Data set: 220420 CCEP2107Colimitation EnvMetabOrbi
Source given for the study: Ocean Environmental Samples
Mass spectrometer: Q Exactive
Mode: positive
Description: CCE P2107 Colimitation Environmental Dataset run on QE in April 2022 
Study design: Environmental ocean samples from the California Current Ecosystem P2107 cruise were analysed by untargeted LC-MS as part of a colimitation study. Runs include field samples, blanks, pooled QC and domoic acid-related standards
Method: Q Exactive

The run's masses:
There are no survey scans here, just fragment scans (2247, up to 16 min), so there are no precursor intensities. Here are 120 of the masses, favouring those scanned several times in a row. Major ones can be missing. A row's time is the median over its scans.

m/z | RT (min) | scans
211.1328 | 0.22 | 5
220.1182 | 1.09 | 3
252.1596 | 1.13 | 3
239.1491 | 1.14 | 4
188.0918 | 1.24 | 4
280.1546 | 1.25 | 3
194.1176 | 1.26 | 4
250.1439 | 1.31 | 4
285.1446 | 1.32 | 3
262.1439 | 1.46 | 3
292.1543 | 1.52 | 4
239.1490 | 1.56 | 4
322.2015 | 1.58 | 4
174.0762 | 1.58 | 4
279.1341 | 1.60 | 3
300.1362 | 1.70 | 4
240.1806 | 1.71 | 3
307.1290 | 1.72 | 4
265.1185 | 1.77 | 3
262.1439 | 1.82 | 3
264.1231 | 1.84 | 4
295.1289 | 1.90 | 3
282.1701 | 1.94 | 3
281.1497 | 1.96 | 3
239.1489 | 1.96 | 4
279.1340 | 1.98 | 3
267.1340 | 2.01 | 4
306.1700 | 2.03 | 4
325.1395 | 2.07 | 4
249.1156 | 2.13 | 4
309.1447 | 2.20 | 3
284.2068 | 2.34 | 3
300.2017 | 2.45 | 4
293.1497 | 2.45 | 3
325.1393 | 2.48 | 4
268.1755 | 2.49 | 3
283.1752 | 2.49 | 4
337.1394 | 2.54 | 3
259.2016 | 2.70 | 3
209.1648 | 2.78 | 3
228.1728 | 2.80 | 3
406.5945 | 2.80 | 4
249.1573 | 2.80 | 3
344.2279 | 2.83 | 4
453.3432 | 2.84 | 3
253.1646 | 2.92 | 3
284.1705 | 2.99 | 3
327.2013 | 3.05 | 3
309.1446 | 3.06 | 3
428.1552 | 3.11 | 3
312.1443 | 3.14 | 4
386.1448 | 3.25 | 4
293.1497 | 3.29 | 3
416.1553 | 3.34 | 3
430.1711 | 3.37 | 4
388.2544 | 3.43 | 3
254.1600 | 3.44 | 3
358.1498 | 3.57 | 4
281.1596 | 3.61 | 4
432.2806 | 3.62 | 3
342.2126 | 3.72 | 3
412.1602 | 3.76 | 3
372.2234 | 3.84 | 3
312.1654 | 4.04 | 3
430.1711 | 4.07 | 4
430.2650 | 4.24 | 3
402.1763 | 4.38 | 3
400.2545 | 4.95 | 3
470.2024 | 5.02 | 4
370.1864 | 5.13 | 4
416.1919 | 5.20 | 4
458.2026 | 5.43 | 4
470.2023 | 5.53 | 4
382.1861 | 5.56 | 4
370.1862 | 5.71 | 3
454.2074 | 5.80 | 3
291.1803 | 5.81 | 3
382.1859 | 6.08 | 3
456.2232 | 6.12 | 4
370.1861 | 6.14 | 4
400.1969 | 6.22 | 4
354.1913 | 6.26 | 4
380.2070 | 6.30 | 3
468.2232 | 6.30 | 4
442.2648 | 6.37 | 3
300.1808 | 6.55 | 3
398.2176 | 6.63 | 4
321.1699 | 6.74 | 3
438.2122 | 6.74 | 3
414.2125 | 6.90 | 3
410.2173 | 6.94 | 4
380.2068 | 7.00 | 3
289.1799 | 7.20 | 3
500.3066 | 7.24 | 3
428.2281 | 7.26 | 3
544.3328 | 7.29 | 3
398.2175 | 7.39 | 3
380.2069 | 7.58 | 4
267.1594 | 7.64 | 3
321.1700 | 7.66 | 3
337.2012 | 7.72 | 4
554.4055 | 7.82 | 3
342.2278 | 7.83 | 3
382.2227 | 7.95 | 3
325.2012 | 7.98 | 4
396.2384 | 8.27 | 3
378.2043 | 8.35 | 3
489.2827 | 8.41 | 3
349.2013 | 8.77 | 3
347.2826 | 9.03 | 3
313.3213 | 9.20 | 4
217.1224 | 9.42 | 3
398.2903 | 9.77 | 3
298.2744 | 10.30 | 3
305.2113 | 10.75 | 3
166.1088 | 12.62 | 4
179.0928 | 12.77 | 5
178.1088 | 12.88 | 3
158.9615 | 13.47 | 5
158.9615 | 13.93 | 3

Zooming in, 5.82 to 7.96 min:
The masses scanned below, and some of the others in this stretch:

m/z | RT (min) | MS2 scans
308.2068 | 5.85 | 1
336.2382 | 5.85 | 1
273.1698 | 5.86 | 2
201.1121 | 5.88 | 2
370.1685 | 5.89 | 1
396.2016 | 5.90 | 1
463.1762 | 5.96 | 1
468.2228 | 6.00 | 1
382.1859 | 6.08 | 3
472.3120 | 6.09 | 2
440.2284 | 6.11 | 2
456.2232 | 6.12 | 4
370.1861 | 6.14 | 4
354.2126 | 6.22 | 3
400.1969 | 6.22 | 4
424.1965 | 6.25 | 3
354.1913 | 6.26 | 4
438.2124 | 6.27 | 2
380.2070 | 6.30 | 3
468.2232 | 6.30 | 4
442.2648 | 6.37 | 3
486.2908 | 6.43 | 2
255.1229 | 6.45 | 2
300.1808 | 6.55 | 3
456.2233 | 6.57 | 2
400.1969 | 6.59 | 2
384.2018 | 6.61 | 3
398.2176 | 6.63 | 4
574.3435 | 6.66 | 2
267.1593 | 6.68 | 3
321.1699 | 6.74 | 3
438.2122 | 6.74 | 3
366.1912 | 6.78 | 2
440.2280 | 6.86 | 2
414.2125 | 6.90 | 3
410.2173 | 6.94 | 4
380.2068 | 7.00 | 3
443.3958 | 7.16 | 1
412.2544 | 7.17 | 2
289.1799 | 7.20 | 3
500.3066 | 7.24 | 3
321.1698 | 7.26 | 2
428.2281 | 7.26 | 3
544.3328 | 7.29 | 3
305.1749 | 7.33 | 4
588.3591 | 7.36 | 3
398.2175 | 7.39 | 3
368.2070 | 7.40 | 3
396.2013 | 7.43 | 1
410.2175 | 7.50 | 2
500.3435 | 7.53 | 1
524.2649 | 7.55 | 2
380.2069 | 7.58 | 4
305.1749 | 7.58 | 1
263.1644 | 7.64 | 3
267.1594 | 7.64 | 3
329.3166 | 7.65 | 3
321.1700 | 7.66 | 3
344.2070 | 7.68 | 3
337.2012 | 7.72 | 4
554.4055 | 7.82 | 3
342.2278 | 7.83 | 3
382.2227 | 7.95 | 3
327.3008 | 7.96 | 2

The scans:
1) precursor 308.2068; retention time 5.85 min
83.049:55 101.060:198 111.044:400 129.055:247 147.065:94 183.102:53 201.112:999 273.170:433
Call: Ion formula C14H30NO6+; adduct and structure open. Estimated probability 0.99. Class: Fatty Acyls.
Peak formulas, by exact mass: m/z 273.170 C14H25O5+ (H2O + NH3 lost) | m/z 147.065 C6H11O4+ (C8H19NO2 lost) | m/z 129.055 C6H9O3+ | m/z 111.044 C6H7O2+ | m/z 101.060 C5H9O2+ | m/z 83.049 C5H7O+

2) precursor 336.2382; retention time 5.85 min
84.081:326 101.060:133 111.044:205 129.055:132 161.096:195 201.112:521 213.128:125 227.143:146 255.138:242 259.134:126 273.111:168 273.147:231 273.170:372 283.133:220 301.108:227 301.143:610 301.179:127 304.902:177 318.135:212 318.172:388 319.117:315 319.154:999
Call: Ion formula probably C16H34NO6+. This ion alone may not settle the call.

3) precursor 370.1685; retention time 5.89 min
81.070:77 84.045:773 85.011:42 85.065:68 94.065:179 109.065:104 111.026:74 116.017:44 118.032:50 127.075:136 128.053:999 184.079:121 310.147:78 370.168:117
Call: C18H28NO5S+; most likely C18H27NO5S as [M+H]+. No structure assigned. Estimated probability 0.84.
Peak formulas, by exact mass: m/z 370.168 C18H28NO5S+ (precursor) | m/z 310.147 C16H24NO3S+ (C2H4O2 lost) | m/z 184.079 C9H14NOS+ (C9H14O4 lost) | m/z 128.053 C6H10NS+ | m/z 127.075 C7H11O2+ | m/z 118.032 C4H8NOS+ | m/z 116.017 C4H6NOS+ | m/z 111.026 C6H7S+ | m/z 109.065 C7H9O+ | m/z 94.065 C6H8N+ | m/z 85.065 C5H9O+ | m/z 85.011 C4H5S+ | m/z 84.045 C4H6NO+ | m/z 81.070 C6H9+

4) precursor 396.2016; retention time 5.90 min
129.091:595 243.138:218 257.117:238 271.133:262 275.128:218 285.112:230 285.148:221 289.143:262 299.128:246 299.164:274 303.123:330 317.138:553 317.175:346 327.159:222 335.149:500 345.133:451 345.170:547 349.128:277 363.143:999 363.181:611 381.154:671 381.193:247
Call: C20H30NO7+; most likely C20H26O7 as [M+NH4]+. No structure assigned. Estimated probability 0.86.
Peak formulas, by exact mass: m/z 335.149 C18H23O6+ (C2H7NO lost) | m/z 317.175 C19H25O4+ (CH5NO3 lost) | m/z 317.138 C18H21O5+ | m/z 303.123 C17H19O5+ | m/z 299.164 C19H23O3+ | m/z 299.128 C18H19O4+ | m/z 289.143 C17H21O4+ (C3H9NO3 lost) | m/z 285.148 C18H21O3+ | m/z 285.112 C17H17O4+ | m/z 275.128 C16H19O4+ (C4H11NO3 lost) | m/z 271.133 C17H19O3+ | m/z 243.138 C16H19O2+ (C4H11NO5 lost) | m/z 129.091 C7H13O2+

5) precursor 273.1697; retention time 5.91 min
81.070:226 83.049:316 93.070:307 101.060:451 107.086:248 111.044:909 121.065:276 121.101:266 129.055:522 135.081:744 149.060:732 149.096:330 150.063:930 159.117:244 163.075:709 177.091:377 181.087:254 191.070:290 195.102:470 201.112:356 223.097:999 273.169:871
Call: Ion formula C14H25O5+; adduct and structure open. This ion alone may not settle the call. Estimated probability 0.98.
Peak formulas, by exact mass: m/z 273.169 C14H25O5+ (precursor) | m/z 201.112 C10H17O4+ (C4H8O lost) | m/z 195.102 C11H15O3+ | m/z 177.091 C11H13O2+ | m/z 159.117 C12H15+ | m/z 149.096 C10H13O+ | m/z 149.060 C9H9O2+ | m/z 135.081 C9H11O+ | m/z 129.055 C6H9O3+ (C8H16O2 lost) | m/z 121.101 C9H13+ (C5H12O5 lost) | m/z 121.065 C8H9O+ | m/z 111.044 C6H7O2+ (C8H18O3 lost) | m/z 107.086 C8H11+ (C6H14O5 lost) | m/z 101.060 C5H9O2+ (C9H16O3 lost) | m/z 93.070 C7H9+ (C7H16O5 lost) | m/z 83.049 C5H7O+ (C9H18O4 lost) | m/z 81.070 C6H9+ (C8H16O5 lost)

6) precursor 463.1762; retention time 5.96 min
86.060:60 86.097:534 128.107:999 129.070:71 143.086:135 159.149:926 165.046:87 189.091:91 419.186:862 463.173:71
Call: Ion formula probably C21H33Cl2N2O5+. Estimated probability 0.72.
Peak formulas, by exact mass: m/z 463.173 C21H33Cl2N2O5+ (precursor) | m/z 419.186 C20H33Cl2N2O3+ (CO2 lost) | m/z 189.091 C12H13O2+ | m/z 165.046 C10H10Cl+ | m/z 159.149 C8H19N2O+ | m/z 143.086 C11H11+ | m/z 129.070 C10H9+ | m/z 128.107 C7H14NO+ | m/z 86.097 C5H12N+ | m/z 86.060 C4H8NO+

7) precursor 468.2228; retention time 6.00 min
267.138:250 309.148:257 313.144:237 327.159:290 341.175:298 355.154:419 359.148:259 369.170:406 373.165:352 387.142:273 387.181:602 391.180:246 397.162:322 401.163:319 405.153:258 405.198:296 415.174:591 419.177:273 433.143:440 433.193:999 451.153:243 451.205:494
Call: C23H34NO9+; most likely C23H30O9 as [M+NH4]+. No structure assigned. Estimated probability 0.96.
Peak formulas, by exact mass: m/z 387.181 C22H27O6+ | m/z 373.165 C21H25O6+ | m/z 369.170 C22H25O5+ | m/z 359.148 C20H23O6+ | m/z 355.154 C21H23O5+ | m/z 341.175 C21H25O4+ | m/z 327.159 C20H23O4+ | m/z 309.148 C20H21O3+

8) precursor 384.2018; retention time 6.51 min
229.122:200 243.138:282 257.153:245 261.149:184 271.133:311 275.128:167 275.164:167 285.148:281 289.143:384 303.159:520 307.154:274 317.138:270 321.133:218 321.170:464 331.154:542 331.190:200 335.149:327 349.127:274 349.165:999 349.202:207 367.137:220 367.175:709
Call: C19H30NO7+; most likely C19H26O7 as [M+NH4]+. No structure assigned. Estimated probability 0.99.
Peak formulas, by exact mass: m/z 367.175 C19H27O7+ (NH3 lost) | m/z 349.165 C19H25O6+ (H2O + NH3 lost) | m/z 335.149 C18H23O6+ | m/z 331.154 C19H23O5+ (2 H2O + NH3 lost) | m/z 321.170 C18H25O5+ (CH5NO2 lost) | m/z 321.133 C17H21O6+ | m/z 317.138 C18H21O5+ | m/z 307.154 C17H23O5+ (C2H7NO2 lost) | m/z 303.159 C18H23O4+ | m/z 289.143 C17H21O4+ | m/z 285.148 C18H21O3+ | m/z 275.164 C17H23O3+ (C2H7NO4 lost) | m/z 275.128 C16H19O4+ | m/z 271.133 C17H19O3+ | m/z 261.149 C16H21O3+ (C3H9NO4 lost) | m/z 257.153 C17H21O2+ | m/z 243.138 C16H19O2+

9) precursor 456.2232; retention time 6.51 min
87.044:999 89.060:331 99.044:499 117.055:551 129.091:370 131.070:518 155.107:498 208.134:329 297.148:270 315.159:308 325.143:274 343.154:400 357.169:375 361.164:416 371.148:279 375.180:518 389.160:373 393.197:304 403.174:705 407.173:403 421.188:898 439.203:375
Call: Ion formula C22H34NO9+; adduct and structure open. Estimated probability 0.91.
Peak formulas, by exact mass: m/z 389.160 C21H25O7+ | m/z 375.180 C21H27O6+ | m/z 371.148 C21H23O6+ | m/z 361.164 C20H25O6+ | m/z 357.169 C21H25O5+ | m/z 343.154 C20H23O5+ | m/z 325.143 C20H21O4+ | m/z 315.159 C19H23O4+ | m/z 297.148 C19H21O3+ | m/z 208.134 C12H18NO2+ | m/z 155.107 C9H15O2+ | m/z 131.070 C6H11O3+ | m/z 129.091 C7H13O2+ | m/z 117.055 C5H9O3+ | m/z 99.044 C5H7O2+ | m/z 89.060 C4H9O2+ | m/z 87.044 C4H7O2+

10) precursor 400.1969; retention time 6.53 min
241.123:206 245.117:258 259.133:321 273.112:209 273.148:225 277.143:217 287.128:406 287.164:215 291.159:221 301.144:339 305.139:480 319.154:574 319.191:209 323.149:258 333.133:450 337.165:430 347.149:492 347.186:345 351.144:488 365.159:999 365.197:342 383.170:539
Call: C19H30NO8+; most likely C19H26O8 as [M+NH4]+. No structure assigned. Estimated probability 0.97.
Peak formulas, by exact mass: m/z 383.170 C19H27O8+ (NH3 lost) | m/z 365.159 C19H25O7+ (H2O + NH3 lost) | m/z 351.144 C18H23O7+ | m/z 347.149 C19H23O6+ (2 H2O + NH3 lost) | m/z 337.165 C18H25O6+ (CH5NO2 lost) | m/z 333.133 C18H21O6+ | m/z 323.149 C17H23O6+ (C2H7NO2 lost) | m/z 319.154 C18H23O5+ | m/z 305.139 C17H21O5+ | m/z 301.144 C18H21O4+ | m/z 291.159 C17H23O4+ (C2H7NO4 lost) | m/z 287.164 C18H23O3+ | m/z 287.128 C17H19O4+ | m/z 277.143 C16H21O4+ (C3H9NO4 lost) | m/z 273.148 C17H21O3+ | m/z 273.112 C16H17O4+ | m/z 259.133 C16H19O3+ | m/z 241.123 C16H17O2+

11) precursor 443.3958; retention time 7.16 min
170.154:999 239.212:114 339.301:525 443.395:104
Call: Candidate ion formulas, none certain: C24H51N4O3+ 0.21. By mass alone: 170.154 C10H20NO+.

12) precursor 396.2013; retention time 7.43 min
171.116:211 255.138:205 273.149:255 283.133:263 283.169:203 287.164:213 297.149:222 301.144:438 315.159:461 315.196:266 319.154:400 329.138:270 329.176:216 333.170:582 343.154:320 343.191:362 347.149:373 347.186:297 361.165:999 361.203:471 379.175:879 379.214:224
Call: C20H30NO7+; most likely C20H26O7 as [M+NH4]+. No structure assigned. Estimated probability 0.98.
Peak formulas, by exact mass: m/z 379.175 C20H27O7+ (NH3 lost) | m/z 361.165 C20H25O6+ (H2O + NH3 lost) | m/z 347.149 C19H23O6+ | m/z 343.154 C20H23O5+ (2 H2O + NH3 lost) | m/z 333.170 C19H25O5+ (CH5NO2 lost) | m/z 329.138 C19H21O5+ | m/z 319.154 C18H23O5+ (C2H7NO2 lost) | m/z 315.159 C19H23O4+ | m/z 301.144 C18H21O4+ | m/z 297.149 C19H21O3+ | m/z 287.164 C18H23O3+ (C2H7NO4 lost) | m/z 283.169 C19H23O2+ | m/z 283.133 C18H19O3+ | m/z 273.149 C17H21O3+ (C3H9NO4 lost) | m/z 255.138 C17H19O2+ | m/z 171.116 C13H15+

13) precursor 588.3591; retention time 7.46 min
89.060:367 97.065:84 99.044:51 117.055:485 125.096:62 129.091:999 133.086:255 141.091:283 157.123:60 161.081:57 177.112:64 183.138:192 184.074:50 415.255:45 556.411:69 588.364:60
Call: C26H54NO13+; most likely C26H50O13 as [M+NH4]+. No structure assigned. Estimated probability 0.95. Class: Carboxylic acids and derivatives.
Peak formulas, by exact mass: m/z 588.364 C26H54NO13+ (precursor) | m/z 415.255 C18H39O10+ (C8H15NO3 lost) | m/z 183.138 C11H19O2+ | m/z 177.112 C8H17O4+ | m/z 161.081 C7H13O4+ | m/z 157.123 C9H17O2+ | m/z 141.091 C8H13O2+ | m/z 133.086 C6H13O3+ | m/z 129.091 C7H13O2+ | m/z 125.096 C8H13O+ | m/z 117.055 C5H9O3+ | m/z 99.044 C5H7O2+ | m/z 97.065 C6H9O+ | m/z 89.060 C4H9O2+

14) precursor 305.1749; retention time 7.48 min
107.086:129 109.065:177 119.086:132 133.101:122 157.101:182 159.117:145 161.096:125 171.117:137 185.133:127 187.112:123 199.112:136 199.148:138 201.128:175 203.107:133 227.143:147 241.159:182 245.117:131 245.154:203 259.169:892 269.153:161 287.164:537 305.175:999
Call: Level 3: related to the [M+H]+ ion of parthenolide, C=C1C(=O)OC2C1CCC(C)=CCCC1(C)OC21, with +C3H4O (+56.0262 Da). Likely C18H24O4, observed as [M+H]+. The formula is firmer than the structure.
Peak formulas, by exact mass: m/z 305.175 C18H25O4+ (precursor) | m/z 287.164 C18H23O3+ (H2O lost) | m/z 269.153 C18H21O2+ (2 H2O lost) | m/z 259.169 C17H23O2+ (CH2O2 lost) | m/z 245.154 C16H21O2+ (C2H4O2 lost) | m/z 245.117 C15H17O3+ (C3H8O lost) | m/z 241.159 C17H21O+ (CH2O2 + H2O lost) | m/z 227.143 C16H19O+ (C2H6O3 lost) | m/z 203.107 C13H15O2+ (C5H10O2 lost) | m/z 201.128 C14H17O+ (C4H8O3 lost) | m/z 199.112 C14H15O+ (C4H10O3 lost) | m/z 187.112 C13H15O+ (C5H10O3 lost) | m/z 185.133 C14H17+ (C4H8O4 lost) | m/z 171.117 C13H15+ (C5H10O4 lost) | m/z 161.096 C11H13O+ (C7H12O3 lost) | m/z 159.117 C12H15+ (C6H10O4 lost) | m/z 157.101 C12H13+ (C6H12O4 lost) | m/z 133.101 C10H13+ (C8H12O4 lost) | m/z 119.086 C9H11+ (C9H14O4 lost) | m/z 109.065 C7H9O+ (C11H16O3 lost) | m/z 107.086 C8H11+ (C10H14O4 lost)

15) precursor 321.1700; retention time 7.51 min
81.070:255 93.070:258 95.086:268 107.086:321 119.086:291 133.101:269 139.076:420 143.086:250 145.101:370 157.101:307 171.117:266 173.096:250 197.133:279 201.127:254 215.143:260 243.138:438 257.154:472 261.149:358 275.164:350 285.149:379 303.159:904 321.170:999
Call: C18H25O5+; most likely C18H24O5 as [M+H]+. No structure assigned. Estimated probability 0.85.
Peak formulas, by exact mass: m/z 321.170 C18H25O5+ (precursor) | m/z 303.159 C18H23O4+ (H2O lost) | m/z 285.149 C18H21O3+ (2 H2O lost) | m/z 275.164 C17H23O3+ (CH2O2 lost) | m/z 261.149 C16H21O3+ (C2H4O2 lost) | m/z 257.154 C17H21O2+ (CH2O2 + H2O lost) | m/z 243.138 C16H19O2+ (C2H6O3 lost) | m/z 215.143 C15H19O+ (C3H6O4 lost) | m/z 201.127 C14H17O+ (C4H8O4 lost) | m/z 197.133 C15H17+ (C3H8O5 lost) | m/z 173.096 C12H13O+ (C6H12O4 lost) | m/z 171.117 C13H15+ (C5H10O5 lost) | m/z 157.101 C12H13+ (C6H12O5 lost) | m/z 145.101 C11H13+ (C7H12O5 lost) | m/z 143.086 C11H11+ (C7H14O5 lost) | m/z 139.076 C8H11O2+ (C10H14O3 lost) | m/z 133.101 C10H13+ (C8H12O5 lost) | m/z 119.086 C9H11+ | m/z 107.086 C8H11+ | m/z 95.086 C7H11+ | m/z 93.070 C7H9+ | m/z 81.070 C6H9+

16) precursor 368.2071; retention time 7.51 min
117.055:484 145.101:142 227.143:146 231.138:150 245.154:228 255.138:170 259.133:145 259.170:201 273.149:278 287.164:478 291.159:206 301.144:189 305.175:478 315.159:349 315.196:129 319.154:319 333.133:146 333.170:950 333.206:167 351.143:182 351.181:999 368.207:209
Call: C19H30NO6+; most likely C19H26O6 as [M+NH4]+. No structure assigned. Estimated probability 0.95.
Peak formulas, by exact mass: m/z 368.207 C19H30NO6+ (precursor) | m/z 351.181 C19H27O6+ (NH3 lost) | m/z 333.170 C19H25O5+ (H2O + NH3 lost) | m/z 319.154 C18H23O5+ | m/z 315.159 C19H23O4+ (2 H2O + NH3 lost) | m/z 305.175 C18H25O4+ (CH5NO2 lost) | m/z 301.144 C18H21O4+ | m/z 291.159 C17H23O4+ (C2H7NO2 lost) | m/z 287.164 C18H23O3+ | m/z 273.149 C17H21O3+ | m/z 259.170 C17H23O2+ (C2H7NO4 lost) | m/z 259.133 C16H19O3+ | m/z 255.138 C17H19O2+ | m/z 245.154 C16H21O2+ (C3H9NO4 lost) | m/z 231.138 C15H19O2+ (C4H11NO4 lost) | m/z 227.143 C16H19O+ | m/z 145.101 C11H13+ | m/z 117.055 C5H9O3+

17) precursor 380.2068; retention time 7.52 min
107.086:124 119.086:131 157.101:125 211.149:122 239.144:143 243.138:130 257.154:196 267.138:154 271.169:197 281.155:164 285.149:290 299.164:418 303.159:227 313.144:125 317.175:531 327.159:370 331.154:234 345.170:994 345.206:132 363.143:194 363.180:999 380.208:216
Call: C20H30NO6+; most likely C20H26O6 as [M+NH4]+. No structure assigned. Estimated probability 0.98.
Peak formulas, by exact mass: m/z 380.208 C20H30NO6+ (precursor) | m/z 363.180 C20H27O6+ (NH3 lost) | m/z 345.170 C20H25O5+ (H2O + NH3 lost) | m/z 331.154 C19H23O5+ | m/z 327.159 C20H23O4+ (2 H2O + NH3 lost) | m/z 317.175 C19H25O4+ (CH5NO2 lost) | m/z 313.144 C19H21O4+ | m/z 303.159 C18H23O4+ (C2H7NO2 lost) | m/z 299.164 C19H23O3+ | m/z 285.149 C18H21O3+ | m/z 281.155 C19H21O2+ | m/z 271.169 C18H23O2+ (C2H7NO4 lost) | m/z 267.138 C18H19O2+ | m/z 257.154 C17H21O2+ (C3H9NO4 lost) | m/z 243.138 C16H19O2+ (C4H11NO4 lost) | m/z 239.144 C17H19O+ | m/z 211.149 C16H19+ (C4H11NO6 lost) | m/z 157.101 C12H13+ | m/z 119.086 C9H11+ | m/z 107.086 C8H11+

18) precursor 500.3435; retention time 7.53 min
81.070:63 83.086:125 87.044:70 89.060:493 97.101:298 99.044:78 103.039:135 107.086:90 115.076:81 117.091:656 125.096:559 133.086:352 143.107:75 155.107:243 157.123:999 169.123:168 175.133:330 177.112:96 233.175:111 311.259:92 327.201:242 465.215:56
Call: C23H50NO10+; most likely C23H46O10 as [M+NH4]+. No structure assigned. Estimated probability 0.96.
Peak formulas, by exact mass: m/z 233.175 C12H25O4+ | m/z 177.112 C8H17O4+ | m/z 175.133 C9H19O3+ | m/z 169.123 C10H17O2+ | m/z 157.123 C9H17O2+ | m/z 155.107 C9H15O2+ | m/z 143.107 C8H15O2+ | m/z 133.086 C6H13O3+ | m/z 125.096 C8H13O+ | m/z 117.091 C6H13O2+ | m/z 115.076 C6H11O2+ | m/z 107.086 C8H11+ | m/z 103.039 C4H7O3+ | m/z 99.044 C5H7O2+ | m/z 97.101 C7H13+ | m/z 89.060 C4H9O2+ | m/z 87.044 C4H7O2+ | m/z 83.086 C6H11+ | m/z 81.070 C6H9+

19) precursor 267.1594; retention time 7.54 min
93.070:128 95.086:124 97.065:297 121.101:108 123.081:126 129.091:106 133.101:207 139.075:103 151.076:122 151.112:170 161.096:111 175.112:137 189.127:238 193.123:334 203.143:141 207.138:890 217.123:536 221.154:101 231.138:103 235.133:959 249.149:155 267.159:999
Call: Ion formula C15H23O4+; adduct and structure open. Estimated probability 1.00.
Peak formulas, by exact mass: m/z 267.159 C15H23O4+ (precursor) | m/z 249.149 C15H21O3+ (H2O lost) | m/z 235.133 C14H19O3+ (CH4O lost) | m/z 231.138 C15H19O2+ (2 H2O lost) | m/z 221.154 C14H21O2+ (CH2O2 lost) | m/z 217.123 C14H17O2+ | m/z 207.138 C13H19O2+ (C2H4O2 lost) | m/z 203.143 C14H19O+ (CH2O2 + H2O lost) | m/z 193.123 C12H17O2+ (C3H6O2 lost) | m/z 189.127 C13H17O+ (C2H6O3 lost) | m/z 175.112 C12H15O+ (C3H8O3 lost) | m/z 161.096 C11H13O+ (C4H10O3 lost) | m/z 151.112 C10H15O+ (C5H8O3 lost) | m/z 151.076 C9H11O2+ (C6H12O2 lost) | m/z 139.075 C8H11O2+ (C7H12O2 lost) | m/z 133.101 C10H13+ (C5H10O4 lost) | m/z 129.091 C7H13O2+ (C8H10O2 lost) | m/z 123.081 C8H11O+ (C7H12O3 lost) | m/z 121.101 C9H13+ (C6H10O4 lost) | m/z 97.065 C6H9O+ (C9H14O3 lost) | m/z 95.086 C7H11+ (C8H12O4 lost) | m/z 93.070 C7H9+ (C8H14O4 lost)

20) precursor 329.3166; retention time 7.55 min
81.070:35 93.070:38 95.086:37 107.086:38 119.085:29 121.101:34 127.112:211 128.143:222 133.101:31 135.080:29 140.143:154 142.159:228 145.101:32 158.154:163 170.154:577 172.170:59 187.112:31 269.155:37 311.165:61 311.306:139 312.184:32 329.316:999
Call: Ion formula C19H41N2O2+; adduct and structure open. Estimated probability 0.96.
Peak formulas, by exact mass: m/z 329.316 C19H41N2O2+ (precursor) | m/z 311.306 C19H39N2O+ (H2O lost) | m/z 172.170 C10H22NO+ (C9H19NO lost) | m/z 170.154 C10H20NO+ (C9H21NO lost) | m/z 158.154 C9H20NO+ (C10H21NO lost) | m/z 145.101 C11H13+ | m/z 142.159 C9H20N+ (C10H21NO2 lost) | m/z 140.143 C9H18N+ (C10H23NO2 lost) | m/z 135.080 C9H11O+ | m/z 133.101 C10H13+ | m/z 128.143 C8H18N+ | m/z 127.112 C8H15O+ | m/z 121.101 C9H13+ | m/z 119.085 C9H11+ | m/z 107.086 C8H11+ | m/z 95.086 C7H11+ | m/z 93.070 C7H9+ | m/z 81.070 C6H9+

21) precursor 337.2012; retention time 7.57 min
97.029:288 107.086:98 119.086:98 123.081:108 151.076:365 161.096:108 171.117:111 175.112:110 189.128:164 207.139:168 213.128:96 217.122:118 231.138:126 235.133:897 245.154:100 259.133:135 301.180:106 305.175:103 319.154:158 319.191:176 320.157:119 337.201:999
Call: Ion formula C19H29O5+; adduct and structure open. Estimated probability 1.00.
Peak formulas, by exact mass: m/z 337.201 C19H29O5+ (precursor) | m/z 319.191 C19H27O4+ (H2O lost) | m/z 305.175 C18H25O4+ (CH4O lost) | m/z 301.180 C19H25O3+ (2 H2O lost) | m/z 259.133 C16H19O3+ | m/z 245.154 C16H21O2+ (C3H8O3 lost) | m/z 235.133 C14H19O3+ (C5H10O2 lost) | m/z 231.138 C15H19O2+ (C4H10O3 lost) | m/z 217.122 C14H17O2+ (C5H12O3 lost) | m/z 207.139 C13H19O2+ (C6H10O3 lost) | m/z 189.128 C13H17O+ (C6H12O4 lost) | m/z 175.112 C12H15O+ (C7H14O4 lost) | m/z 171.117 C13H15+ (C6H14O5 lost) | m/z 161.096 C11H13O+ (C8H16O4 lost) | m/z 151.076 C9H11O2+ (C10H18O3 lost) | m/z 123.081 C8H11O+ | m/z 119.086 C9H11+ | m/z 107.086 C8H11+ | m/z 97.029 C5H5O2+

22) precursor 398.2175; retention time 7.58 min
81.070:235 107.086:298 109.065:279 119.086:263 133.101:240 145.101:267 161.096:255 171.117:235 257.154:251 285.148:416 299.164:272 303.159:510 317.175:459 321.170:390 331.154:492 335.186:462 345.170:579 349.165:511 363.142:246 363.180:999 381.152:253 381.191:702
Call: Ion formula C20H32NO7+; adduct and structure open. Estimated probability 1.00.
Peak formulas, by exact mass: m/z 381.191 C20H29O7+ (NH3 lost) | m/z 363.180 C20H27O6+ (H2O + NH3 lost) | m/z 349.165 C19H25O6+ | m/z 345.170 C20H25O5+ (2 H2O + NH3 lost) | m/z 335.186 C19H27O5+ (CH5NO2 lost) | m/z 331.154 C19H23O5+ | m/z 321.170 C18H25O5+ (C2H7NO2 lost) | m/z 317.175 C19H25O4+ | m/z 303.159 C18H23O4+ | m/z 299.164 C19H23O3+ | m/z 285.148 C18H21O3+ | m/z 257.154 C17H21O2+ | m/z 171.117 C13H15+ | m/z 161.096 C11H13O+ | m/z 145.101 C11H13+ | m/z 133.101 C10H13+ | m/z 119.086 C9H11+ | m/z 109.065 C7H9O+ | m/z 107.086 C8H11+ | m/z 81.070 C6H9+

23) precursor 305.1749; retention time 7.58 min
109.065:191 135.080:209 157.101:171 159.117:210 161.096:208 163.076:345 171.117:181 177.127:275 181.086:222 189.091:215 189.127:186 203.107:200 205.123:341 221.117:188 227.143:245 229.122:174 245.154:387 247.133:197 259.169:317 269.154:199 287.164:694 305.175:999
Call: Ion formula C18H25O4+; adduct and structure open. Estimated probability 1.00.
Peak formulas, by exact mass: m/z 305.175 C18H25O4+ (precursor) | m/z 287.164 C18H23O3+ (H2O lost) | m/z 269.154 C18H21O2+ (2 H2O lost) | m/z 259.169 C17H23O2+ (CH2O2 lost) | m/z 247.133 C15H19O3+ (C3H6O lost) | m/z 245.154 C16H21O2+ (C2H4O2 lost) | m/z 229.122 C15H17O2+ (C3H8O2 lost) | m/z 227.143 C16H19O+ (C2H6O3 lost) | m/z 221.117 C13H17O3+ (C5H8O lost) | m/z 205.123 C13H17O2+ (C5H8O2 lost) | m/z 203.107 C13H15O2+ (C5H10O2 lost) | m/z 189.127 C13H17O+ (C5H8O3 lost) | m/z 189.091 C12H13O2+ (C6H12O2 lost) | m/z 181.086 C10H13O3+ (C8H12O lost) | m/z 177.127 C12H17O+ (C6H8O3 lost) | m/z 171.117 C13H15+ (C5H10O4 lost) | m/z 163.076 C10H11O2+ (C8H14O2 lost) | m/z 161.096 C11H13O+ (C7H12O3 lost) | m/z 159.117 C12H15+ (C6H10O4 lost) | m/z 157.101 C12H13+ (C6H12O4 lost) | m/z 135.080 C9H11O+ (C9H14O3 lost) | m/z 109.065 C7H9O+ (C11H16O3 lost)

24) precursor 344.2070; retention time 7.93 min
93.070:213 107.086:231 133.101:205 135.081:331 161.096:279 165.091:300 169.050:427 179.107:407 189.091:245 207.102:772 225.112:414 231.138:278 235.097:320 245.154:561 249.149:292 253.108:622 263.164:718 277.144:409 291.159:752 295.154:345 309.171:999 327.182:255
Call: C17H30NO6+; most likely C17H26O6 as [M+NH4]+. No structure assigned. Estimated probability 0.99.
Peak formulas, by exact mass: m/z 309.171 C17H25O5+ (H2O + NH3 lost) | m/z 295.154 C16H23O5+ | m/z 291.159 C17H23O4+ (2 H2O + NH3 lost) | m/z 277.144 C16H21O4+ | m/z 263.164 C16H23O3+ | m/z 249.149 C15H21O3+ | m/z 245.154 C16H21O2+ | m/z 231.138 C15H19O2+ | m/z 225.112 C12H17O4+ (C5H13NO2 lost) | m/z 189.091 C12H13O2+ | m/z 179.107 C11H15O2+ (C6H15NO4 lost) | m/z 169.050 C8H9O4+ (C9H21NO2 lost) | m/z 165.091 C10H13O2+ (C7H17NO4 lost) | m/z 161.096 C11H13O+ | m/z 135.081 C9H11O+ | m/z 133.101 C10H13+ | m/z 107.086 C8H11+ | m/z 93.070 C7H9+

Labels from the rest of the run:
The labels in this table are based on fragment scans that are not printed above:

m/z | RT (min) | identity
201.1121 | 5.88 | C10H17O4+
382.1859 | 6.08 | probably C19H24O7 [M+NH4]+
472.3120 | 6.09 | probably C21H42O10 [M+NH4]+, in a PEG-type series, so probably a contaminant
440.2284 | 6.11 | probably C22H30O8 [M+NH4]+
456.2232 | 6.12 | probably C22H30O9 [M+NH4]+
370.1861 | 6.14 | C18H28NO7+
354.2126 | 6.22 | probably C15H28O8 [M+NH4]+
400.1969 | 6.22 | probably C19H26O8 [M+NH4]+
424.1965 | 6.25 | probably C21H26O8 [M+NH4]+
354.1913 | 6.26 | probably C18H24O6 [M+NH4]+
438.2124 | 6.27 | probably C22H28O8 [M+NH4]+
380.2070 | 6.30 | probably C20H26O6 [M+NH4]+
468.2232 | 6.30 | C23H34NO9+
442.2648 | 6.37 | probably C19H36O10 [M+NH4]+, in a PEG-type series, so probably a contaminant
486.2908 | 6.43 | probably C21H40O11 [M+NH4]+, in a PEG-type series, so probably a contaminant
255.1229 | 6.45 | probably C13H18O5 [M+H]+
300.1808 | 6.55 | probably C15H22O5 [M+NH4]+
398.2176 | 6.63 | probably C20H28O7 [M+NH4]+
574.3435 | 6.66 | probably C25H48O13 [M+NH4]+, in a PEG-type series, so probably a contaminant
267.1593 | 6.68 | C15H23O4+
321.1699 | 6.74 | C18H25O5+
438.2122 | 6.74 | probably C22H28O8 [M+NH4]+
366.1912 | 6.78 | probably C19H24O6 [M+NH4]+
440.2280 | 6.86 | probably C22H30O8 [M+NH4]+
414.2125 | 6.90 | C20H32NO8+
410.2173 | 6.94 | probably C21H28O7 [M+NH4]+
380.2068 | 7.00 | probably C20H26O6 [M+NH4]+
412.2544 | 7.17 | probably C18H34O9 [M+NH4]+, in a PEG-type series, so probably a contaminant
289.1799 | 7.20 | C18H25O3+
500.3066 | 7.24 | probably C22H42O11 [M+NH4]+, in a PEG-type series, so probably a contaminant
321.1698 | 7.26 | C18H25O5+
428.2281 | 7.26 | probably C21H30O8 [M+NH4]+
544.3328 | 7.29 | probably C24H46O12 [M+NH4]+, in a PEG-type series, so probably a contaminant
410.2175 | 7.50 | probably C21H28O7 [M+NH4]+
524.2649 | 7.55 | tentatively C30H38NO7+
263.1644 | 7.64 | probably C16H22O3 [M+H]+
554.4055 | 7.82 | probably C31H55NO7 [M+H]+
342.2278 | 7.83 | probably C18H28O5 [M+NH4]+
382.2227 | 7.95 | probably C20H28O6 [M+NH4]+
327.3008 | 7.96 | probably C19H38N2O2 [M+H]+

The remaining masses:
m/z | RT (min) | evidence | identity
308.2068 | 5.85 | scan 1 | C14H30NO6+
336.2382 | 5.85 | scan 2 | tentatively C16H34NO6+
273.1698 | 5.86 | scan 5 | probably C14H25O5+
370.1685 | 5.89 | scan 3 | probably C18H27NO5S [M+H]+
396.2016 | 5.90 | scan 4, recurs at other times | probably C20H26O7 [M+NH4]+ (perhaps background, or a peak's tail)
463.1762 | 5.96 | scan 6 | tentatively C21H33Cl2N2O5+
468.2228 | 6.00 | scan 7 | probably C23H30O9 [M+NH4]+
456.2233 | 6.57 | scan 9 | C22H34NO9+
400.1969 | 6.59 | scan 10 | probably C19H26O8 [M+NH4]+
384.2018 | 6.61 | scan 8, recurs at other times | probably C19H26O7 [M+NH4]+ (perhaps background, or a peak's tail)
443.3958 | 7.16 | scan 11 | unknown
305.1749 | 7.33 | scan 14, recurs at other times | probably C18H24O4 [M+H]+ (perhaps background, or a peak's tail)
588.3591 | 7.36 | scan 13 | probably C26H50O13 [M+NH4]+, in a PEG-type series, so probably a contaminant
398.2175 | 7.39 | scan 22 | C20H32NO7+
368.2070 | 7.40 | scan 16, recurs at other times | probably C19H26O6 [M+NH4]+ (perhaps background, or a peak's tail)
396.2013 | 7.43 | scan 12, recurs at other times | probably C20H26O7 [M+NH4]+ (perhaps background, or a peak's tail)
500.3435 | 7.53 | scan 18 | probably C23H46O10 [M+NH4]+, in a PEG-type series, so probably a contaminant
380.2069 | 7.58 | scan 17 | probably C20H26O6 [M+NH4]+
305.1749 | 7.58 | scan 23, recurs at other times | C18H25O4+ (perhaps background, or a peak's tail)
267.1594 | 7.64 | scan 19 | C15H23O4+
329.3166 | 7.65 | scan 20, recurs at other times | C19H41N2O2+ (perhaps background, or a peak's tail)
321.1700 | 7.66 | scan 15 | probably C18H24O5 [M+H]+
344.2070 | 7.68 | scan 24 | probably C17H26O6 [M+NH4]+
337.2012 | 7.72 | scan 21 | C19H29O5+